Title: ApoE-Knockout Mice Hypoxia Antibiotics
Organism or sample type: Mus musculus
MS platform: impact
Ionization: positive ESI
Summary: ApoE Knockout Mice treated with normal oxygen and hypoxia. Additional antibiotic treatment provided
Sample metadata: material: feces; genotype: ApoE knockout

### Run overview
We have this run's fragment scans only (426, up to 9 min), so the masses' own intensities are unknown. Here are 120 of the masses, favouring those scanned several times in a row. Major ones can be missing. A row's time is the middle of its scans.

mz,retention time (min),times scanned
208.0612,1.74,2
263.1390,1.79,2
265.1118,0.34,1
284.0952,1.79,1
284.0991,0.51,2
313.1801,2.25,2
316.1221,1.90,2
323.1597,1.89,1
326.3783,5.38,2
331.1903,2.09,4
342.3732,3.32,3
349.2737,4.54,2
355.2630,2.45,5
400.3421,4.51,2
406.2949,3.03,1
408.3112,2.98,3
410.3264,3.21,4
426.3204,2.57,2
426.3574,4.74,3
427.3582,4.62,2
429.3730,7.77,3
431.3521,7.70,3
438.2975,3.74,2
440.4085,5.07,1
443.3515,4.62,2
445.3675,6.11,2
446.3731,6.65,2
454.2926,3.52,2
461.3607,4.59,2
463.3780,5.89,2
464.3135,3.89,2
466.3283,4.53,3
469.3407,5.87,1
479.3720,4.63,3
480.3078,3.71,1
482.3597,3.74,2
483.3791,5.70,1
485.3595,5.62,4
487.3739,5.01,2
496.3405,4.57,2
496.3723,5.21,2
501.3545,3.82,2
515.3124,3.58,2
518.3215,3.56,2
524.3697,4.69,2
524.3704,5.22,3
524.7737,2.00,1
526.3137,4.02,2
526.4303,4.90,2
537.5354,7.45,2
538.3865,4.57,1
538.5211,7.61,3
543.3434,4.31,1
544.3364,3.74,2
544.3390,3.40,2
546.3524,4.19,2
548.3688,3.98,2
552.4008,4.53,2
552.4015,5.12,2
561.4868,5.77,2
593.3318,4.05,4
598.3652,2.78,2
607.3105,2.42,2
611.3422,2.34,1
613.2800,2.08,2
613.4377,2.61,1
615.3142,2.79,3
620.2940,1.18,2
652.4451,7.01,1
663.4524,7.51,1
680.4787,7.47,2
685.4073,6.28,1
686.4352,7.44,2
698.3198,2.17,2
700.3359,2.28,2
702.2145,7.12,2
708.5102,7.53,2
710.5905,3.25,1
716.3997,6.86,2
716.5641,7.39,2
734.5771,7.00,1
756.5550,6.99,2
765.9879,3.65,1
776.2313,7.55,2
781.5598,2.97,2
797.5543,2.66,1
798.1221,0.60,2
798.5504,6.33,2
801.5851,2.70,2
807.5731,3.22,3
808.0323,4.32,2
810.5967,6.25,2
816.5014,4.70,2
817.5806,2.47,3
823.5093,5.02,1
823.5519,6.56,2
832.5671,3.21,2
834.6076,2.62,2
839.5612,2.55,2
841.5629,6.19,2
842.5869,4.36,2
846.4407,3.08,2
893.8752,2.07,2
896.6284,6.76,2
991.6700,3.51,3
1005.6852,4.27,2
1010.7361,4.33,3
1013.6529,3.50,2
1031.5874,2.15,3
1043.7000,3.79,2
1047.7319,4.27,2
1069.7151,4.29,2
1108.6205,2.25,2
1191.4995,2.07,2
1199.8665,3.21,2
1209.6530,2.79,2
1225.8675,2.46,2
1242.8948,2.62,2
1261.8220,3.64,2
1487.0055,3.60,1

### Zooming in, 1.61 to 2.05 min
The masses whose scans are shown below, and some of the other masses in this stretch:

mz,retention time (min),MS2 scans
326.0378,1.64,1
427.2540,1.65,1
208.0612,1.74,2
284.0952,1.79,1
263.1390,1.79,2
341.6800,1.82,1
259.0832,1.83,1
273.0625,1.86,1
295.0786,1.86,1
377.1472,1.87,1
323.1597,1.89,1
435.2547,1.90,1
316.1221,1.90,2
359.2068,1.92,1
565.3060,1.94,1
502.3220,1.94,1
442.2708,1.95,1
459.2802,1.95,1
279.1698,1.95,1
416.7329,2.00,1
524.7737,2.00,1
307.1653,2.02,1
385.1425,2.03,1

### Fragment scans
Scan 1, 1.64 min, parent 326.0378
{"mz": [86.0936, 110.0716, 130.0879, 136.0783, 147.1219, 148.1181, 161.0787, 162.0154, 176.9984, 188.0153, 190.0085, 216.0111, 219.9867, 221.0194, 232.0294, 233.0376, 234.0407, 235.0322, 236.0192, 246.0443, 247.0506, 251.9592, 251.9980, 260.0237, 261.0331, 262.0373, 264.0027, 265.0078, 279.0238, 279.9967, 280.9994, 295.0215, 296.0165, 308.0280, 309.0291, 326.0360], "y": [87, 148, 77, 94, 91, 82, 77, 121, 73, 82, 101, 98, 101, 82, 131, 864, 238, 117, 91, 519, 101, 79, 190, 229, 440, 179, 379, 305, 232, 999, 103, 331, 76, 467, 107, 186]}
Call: Neutral losses: H2O to 308.0280, C2H6O to 279.9967. Likely Urothion, CSc1c(C(O)CO)sc2nc3nc(N)[nH]c(=O)c3nc12 (C11H11N5O3S2, [M+H]+).
Candidates for C11H11N5O3S2 [M+H]+, with the chance of each: Urothion, CSc1c(C(O)CO)sc2nc3nc(N)[nH]c(=O)c3nc12 (0.76); other (0.24)

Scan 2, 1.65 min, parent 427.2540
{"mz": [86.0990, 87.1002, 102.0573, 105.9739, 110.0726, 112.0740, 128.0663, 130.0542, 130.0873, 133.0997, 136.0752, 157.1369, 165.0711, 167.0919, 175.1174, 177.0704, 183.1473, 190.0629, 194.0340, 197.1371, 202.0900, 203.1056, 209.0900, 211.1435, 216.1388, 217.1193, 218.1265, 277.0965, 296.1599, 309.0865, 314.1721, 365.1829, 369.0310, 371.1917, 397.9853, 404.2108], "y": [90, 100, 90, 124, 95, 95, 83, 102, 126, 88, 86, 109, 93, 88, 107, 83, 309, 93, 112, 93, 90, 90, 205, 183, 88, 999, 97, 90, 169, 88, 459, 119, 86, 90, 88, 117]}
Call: Ion formula probably C20H35N4O6+.

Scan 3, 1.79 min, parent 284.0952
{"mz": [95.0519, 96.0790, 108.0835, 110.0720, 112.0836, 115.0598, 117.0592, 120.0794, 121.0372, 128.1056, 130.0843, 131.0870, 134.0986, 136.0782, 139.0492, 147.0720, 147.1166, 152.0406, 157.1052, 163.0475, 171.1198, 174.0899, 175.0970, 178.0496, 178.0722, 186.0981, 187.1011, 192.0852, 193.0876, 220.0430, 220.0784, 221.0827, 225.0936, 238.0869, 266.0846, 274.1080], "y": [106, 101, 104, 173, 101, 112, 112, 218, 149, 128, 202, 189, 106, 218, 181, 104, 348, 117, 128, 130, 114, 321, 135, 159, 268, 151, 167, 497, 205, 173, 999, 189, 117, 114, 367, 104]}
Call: Neutral losses: H2O to 266.0846. Ion C13H18NO4S+, likely [M+H]+ of C13H17NO4S; structure open. A better scan would help confirm this.

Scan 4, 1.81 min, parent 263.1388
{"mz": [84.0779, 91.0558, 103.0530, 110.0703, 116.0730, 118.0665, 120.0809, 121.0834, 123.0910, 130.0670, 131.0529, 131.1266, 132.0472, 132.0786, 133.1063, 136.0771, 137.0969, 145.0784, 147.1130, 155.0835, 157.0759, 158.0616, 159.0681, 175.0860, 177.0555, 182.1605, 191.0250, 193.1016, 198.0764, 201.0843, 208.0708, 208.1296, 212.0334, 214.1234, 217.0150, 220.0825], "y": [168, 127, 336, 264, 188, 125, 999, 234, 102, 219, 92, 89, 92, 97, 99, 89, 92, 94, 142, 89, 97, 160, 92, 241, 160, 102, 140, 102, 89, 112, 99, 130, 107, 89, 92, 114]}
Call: Ion C14H19N2O3+, likely [M+H]+ of C14H18N2O3; structure open.

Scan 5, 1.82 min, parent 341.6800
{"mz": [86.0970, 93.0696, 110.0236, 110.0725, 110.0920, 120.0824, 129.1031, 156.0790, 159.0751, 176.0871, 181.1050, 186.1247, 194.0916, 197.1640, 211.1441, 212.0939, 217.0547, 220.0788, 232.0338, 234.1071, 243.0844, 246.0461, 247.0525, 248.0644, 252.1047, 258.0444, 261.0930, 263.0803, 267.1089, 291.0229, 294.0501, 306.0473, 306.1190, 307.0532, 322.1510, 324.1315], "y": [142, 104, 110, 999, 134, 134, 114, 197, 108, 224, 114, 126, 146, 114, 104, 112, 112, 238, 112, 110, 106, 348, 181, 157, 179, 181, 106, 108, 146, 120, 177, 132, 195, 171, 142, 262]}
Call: Fragments with one fitting formula: 129.1031 C6H13N2O+, 110.0236 C5H4NO2+, 93.0696 C7H9+, 86.0970 C5H12N+.

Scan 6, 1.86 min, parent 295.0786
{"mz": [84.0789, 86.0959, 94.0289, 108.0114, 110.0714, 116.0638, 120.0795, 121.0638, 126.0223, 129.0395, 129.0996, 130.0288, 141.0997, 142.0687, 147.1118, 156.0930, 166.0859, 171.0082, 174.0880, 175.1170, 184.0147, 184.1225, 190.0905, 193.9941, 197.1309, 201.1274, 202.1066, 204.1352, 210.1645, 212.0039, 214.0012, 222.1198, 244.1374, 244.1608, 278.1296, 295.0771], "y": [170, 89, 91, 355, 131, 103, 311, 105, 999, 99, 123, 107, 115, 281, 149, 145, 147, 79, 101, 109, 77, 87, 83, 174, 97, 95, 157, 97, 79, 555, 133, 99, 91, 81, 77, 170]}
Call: Ion C10H19N2O4S2+, likely [M+H]+ of C10H18N2O4S2; structure open. A better scan would help confirm this.
Candidates for C10H18N2O4S2 [M+H]+, with the chance of each: CCC(C)C1=NC(C(=O)NCCS(=O)(=O)O)CS1 (0.34); other (0.66)

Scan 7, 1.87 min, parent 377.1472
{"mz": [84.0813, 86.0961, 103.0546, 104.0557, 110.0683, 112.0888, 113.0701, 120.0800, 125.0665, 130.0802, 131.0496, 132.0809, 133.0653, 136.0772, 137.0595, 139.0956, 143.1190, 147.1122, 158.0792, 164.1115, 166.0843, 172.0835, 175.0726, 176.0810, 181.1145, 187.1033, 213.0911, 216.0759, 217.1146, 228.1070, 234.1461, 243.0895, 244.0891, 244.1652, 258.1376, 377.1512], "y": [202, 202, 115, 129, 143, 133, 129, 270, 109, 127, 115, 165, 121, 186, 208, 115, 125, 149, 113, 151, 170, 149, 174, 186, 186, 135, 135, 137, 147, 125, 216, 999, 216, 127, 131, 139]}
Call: Tentatively Riboflavin, Cc1cc2nc3c(=O)[nH]c(=O)nc-3n(CC(O)C(O)C(O)CO)c2cc1C (C17H20N4O6, [M+H]+). Class: Pteridines and derivatives. A better scan would help confirm this.
Candidates for C17H20N4O6 [M+H]+, with the chance of each: Riboflavin, Cc1cc2nc3c(=O)[nH]c(=O)nc-3n(CC(O)C(O)C(O)CO)c2cc1C (0.58); Cc1cc2nc(-c3nnco3)c(=O)n(CC(O)C(O)C(O)CO)c2cc1C (0.07); Cc1cc2nc3[nH]c(=O)n(CC(O)C(O)C(O)CO)c(=O)c3nc2cc1C (0.05); Cc1cc(CC(O)C(O)C(O)CO)c2nc3[nH]c(=O)[nH]c(=O)c3nc2c1C (0.03); other (0.27)

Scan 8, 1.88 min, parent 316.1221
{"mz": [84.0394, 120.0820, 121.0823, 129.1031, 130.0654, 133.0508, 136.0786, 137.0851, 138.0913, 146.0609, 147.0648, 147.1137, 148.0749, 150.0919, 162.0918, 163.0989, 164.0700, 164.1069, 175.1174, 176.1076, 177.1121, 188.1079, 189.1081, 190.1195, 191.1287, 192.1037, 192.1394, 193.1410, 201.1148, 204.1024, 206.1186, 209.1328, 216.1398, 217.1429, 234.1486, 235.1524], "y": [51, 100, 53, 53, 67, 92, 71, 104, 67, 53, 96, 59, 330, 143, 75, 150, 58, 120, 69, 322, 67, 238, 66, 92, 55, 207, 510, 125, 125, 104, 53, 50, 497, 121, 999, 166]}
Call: Fragments with one fitting formula: 130.0654 C9H8N+, 120.0820 C8H10N+.

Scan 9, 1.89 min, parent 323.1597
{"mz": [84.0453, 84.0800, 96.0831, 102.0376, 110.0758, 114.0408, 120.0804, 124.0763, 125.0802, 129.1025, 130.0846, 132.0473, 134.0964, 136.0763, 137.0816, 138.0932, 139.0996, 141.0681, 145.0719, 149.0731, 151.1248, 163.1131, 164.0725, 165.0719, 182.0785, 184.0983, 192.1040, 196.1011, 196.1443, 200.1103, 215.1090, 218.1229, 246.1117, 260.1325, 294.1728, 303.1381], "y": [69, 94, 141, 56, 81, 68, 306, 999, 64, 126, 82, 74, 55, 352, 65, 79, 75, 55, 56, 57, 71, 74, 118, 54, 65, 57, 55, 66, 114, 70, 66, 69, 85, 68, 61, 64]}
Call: Neutral losses: C8H13NO5 to 120.0804. Ion formula probably C16H23N2O5+.

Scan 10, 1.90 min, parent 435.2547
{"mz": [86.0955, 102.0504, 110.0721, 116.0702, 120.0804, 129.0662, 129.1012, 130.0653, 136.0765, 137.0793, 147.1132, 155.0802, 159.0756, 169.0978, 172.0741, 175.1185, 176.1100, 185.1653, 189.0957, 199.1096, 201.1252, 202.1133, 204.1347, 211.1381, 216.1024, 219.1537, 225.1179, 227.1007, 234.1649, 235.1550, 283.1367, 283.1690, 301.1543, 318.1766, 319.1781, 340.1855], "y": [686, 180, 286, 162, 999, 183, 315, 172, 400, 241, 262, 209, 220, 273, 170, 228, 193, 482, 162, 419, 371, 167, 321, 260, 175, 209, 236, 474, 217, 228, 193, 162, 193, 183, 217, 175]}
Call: Fragments with one fitting formula: 147.1132 C6H15N2O2+, 136.0765 C8H10NO+, 130.0653 C9H8N+, 129.0662 C5H9N2O2+, 120.0804 C8H10N+.

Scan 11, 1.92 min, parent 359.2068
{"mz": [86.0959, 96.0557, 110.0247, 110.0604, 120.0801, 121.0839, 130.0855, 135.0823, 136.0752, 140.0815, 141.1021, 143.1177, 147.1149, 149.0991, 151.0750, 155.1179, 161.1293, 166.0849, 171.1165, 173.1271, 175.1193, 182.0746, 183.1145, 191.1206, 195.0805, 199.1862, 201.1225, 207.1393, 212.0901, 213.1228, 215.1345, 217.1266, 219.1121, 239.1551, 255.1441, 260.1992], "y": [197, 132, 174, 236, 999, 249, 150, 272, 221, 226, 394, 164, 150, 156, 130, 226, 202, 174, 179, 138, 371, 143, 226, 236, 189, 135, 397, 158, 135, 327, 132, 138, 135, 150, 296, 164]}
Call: Fragments with one fitting formula: 110.0247 C5H4NO2+, 86.0959 C5H12N+.

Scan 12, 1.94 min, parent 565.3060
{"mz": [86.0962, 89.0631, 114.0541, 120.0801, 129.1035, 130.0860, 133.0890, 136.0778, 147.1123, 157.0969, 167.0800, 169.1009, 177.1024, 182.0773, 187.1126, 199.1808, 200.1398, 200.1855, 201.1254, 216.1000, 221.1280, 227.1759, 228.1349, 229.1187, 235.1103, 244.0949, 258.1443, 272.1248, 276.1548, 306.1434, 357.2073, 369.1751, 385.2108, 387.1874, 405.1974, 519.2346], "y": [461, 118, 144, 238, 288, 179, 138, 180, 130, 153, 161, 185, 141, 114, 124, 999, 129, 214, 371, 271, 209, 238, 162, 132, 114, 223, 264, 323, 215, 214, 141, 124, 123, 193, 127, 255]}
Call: Fragments with one fitting formula: 147.1123 C6H15N2O2+, 129.1035 C6H13N2O+, 86.0962 C5H12N+.

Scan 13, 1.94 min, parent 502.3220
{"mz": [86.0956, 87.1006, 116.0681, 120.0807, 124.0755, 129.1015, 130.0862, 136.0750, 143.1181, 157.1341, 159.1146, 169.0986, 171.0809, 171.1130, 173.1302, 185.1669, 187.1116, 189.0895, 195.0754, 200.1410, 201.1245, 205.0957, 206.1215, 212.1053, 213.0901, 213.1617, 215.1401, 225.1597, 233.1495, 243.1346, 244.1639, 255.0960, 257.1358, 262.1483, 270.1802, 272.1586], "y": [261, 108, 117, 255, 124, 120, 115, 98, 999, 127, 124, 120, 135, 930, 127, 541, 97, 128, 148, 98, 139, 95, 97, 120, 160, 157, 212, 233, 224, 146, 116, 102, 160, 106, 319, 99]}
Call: Ion formula probably C23H44N5O7+.

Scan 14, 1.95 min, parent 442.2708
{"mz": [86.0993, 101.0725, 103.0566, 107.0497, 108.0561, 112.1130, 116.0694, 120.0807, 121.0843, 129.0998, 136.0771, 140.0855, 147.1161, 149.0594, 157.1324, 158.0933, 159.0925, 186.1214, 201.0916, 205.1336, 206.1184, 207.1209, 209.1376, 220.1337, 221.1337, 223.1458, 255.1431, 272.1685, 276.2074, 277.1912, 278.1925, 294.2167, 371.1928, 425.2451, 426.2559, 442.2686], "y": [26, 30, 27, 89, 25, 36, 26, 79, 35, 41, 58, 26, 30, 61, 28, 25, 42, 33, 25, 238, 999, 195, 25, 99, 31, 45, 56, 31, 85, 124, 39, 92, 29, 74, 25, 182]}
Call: Ion C25H36N3O4+, likely [M+H]+ of C25H35N3O4; structure open. Class: Phenols.
Candidates for C25H35N3O4 [M+H]+, with the chance of each: NCCCCN(CCCNC(=O)CCc1ccc(O)cc1)C(=O)CCc1ccc(O)cc1 (in silico) (0.11); O=C(CCc1ccc(O)cc1)NCCCCNCCCNC(=O)CCc1ccc(O)cc1 (in silico) (0.05); other (0.84)

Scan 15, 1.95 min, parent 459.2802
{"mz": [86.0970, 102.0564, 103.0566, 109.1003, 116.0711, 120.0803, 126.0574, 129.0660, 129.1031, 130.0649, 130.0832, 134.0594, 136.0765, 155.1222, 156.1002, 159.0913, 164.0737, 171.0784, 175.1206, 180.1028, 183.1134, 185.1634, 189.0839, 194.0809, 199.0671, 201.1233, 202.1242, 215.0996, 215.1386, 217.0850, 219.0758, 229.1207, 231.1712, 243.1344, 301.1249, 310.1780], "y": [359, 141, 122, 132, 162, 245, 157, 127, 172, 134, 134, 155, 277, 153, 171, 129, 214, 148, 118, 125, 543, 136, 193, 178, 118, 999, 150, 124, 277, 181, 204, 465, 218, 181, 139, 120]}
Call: Ion formula probably C21H39N4O7+. A better scan would help confirm this.

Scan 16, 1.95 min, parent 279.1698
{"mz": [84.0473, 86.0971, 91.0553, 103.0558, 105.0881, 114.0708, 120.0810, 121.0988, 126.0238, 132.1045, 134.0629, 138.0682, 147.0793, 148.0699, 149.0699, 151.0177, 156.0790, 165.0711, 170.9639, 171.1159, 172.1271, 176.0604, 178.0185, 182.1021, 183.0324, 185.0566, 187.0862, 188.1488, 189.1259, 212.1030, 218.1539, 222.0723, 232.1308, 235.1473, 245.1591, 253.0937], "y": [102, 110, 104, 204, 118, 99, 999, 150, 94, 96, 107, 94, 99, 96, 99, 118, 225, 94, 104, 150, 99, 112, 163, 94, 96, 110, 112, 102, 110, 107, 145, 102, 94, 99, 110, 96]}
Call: Ion C15H23N2O3+, likely [M+H]+ of C15H22N2O3; structure open.

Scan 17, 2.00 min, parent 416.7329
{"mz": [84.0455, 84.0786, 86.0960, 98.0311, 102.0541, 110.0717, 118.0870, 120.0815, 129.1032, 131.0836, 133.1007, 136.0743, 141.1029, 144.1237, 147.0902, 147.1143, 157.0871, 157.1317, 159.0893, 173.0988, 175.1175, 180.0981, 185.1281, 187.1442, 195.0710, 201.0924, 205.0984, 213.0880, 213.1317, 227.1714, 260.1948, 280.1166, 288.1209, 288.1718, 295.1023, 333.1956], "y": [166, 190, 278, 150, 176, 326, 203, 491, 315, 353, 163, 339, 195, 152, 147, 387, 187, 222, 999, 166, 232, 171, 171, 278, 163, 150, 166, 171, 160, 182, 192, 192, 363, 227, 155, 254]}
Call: Fragments with one fitting formula: 157.0871 C8H13O3+, 129.1032 C6H13N2O+, 120.0815 C8H10N+, 118.0870 C5H12NO2+, 86.0960 C5H12N+.

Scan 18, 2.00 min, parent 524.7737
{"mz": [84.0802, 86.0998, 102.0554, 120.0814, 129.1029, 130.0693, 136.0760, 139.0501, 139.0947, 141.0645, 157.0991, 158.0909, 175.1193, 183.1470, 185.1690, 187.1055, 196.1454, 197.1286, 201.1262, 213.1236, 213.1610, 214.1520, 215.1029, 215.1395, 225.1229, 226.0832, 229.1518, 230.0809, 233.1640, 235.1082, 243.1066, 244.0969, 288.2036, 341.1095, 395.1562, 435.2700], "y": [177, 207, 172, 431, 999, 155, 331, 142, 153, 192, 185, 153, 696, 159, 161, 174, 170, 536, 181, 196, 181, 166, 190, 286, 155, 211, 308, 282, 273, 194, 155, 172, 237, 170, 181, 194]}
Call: Fragments with one fitting formula: 139.0501 C6H7N2O2+, 120.0814 C8H10N+, 102.0554 C4H8NO2+, 84.0802 C5H10N+.

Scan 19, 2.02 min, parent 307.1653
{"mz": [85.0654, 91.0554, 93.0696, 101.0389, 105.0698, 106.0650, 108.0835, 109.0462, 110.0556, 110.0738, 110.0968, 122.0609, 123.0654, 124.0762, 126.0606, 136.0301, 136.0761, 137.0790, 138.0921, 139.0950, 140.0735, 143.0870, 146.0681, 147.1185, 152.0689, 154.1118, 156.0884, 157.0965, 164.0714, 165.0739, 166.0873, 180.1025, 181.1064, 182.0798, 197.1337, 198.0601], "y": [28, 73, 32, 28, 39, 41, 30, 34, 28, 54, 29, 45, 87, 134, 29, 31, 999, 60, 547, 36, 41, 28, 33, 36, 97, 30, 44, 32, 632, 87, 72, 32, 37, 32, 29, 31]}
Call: Ion formula probably C16H23N2O4+. A better scan would help confirm this.

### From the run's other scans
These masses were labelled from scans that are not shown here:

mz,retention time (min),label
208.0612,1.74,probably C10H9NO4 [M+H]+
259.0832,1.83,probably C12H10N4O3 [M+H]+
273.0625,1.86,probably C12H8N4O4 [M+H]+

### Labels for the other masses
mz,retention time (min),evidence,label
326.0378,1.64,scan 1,"likely Urothion, C11H11N5O3S2 [M+H]+"
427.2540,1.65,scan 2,tentatively C20H35N4O6+
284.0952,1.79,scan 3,probably C13H17NO4S [M+H]+
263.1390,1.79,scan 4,probably C14H18N2O3 [M+H]+
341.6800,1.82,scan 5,no label
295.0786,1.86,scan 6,probably C10H18N2O4S2 [M+H]+
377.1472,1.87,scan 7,"tentatively Riboflavin, C17H20N4O6 [M+H]+"
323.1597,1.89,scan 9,tentatively C16H23N2O5+
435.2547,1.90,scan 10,no label
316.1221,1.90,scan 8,no label
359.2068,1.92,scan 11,no label
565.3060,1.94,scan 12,no label
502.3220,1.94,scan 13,tentatively C23H44N5O7+
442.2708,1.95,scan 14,probably C25H35N3O4 [M+H]+
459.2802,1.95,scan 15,tentatively C21H39N4O7+
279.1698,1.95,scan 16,probably C15H22N2O3 [M+H]+
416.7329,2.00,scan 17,no label
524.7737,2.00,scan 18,no label
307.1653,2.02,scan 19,tentatively C16H23N2O4+
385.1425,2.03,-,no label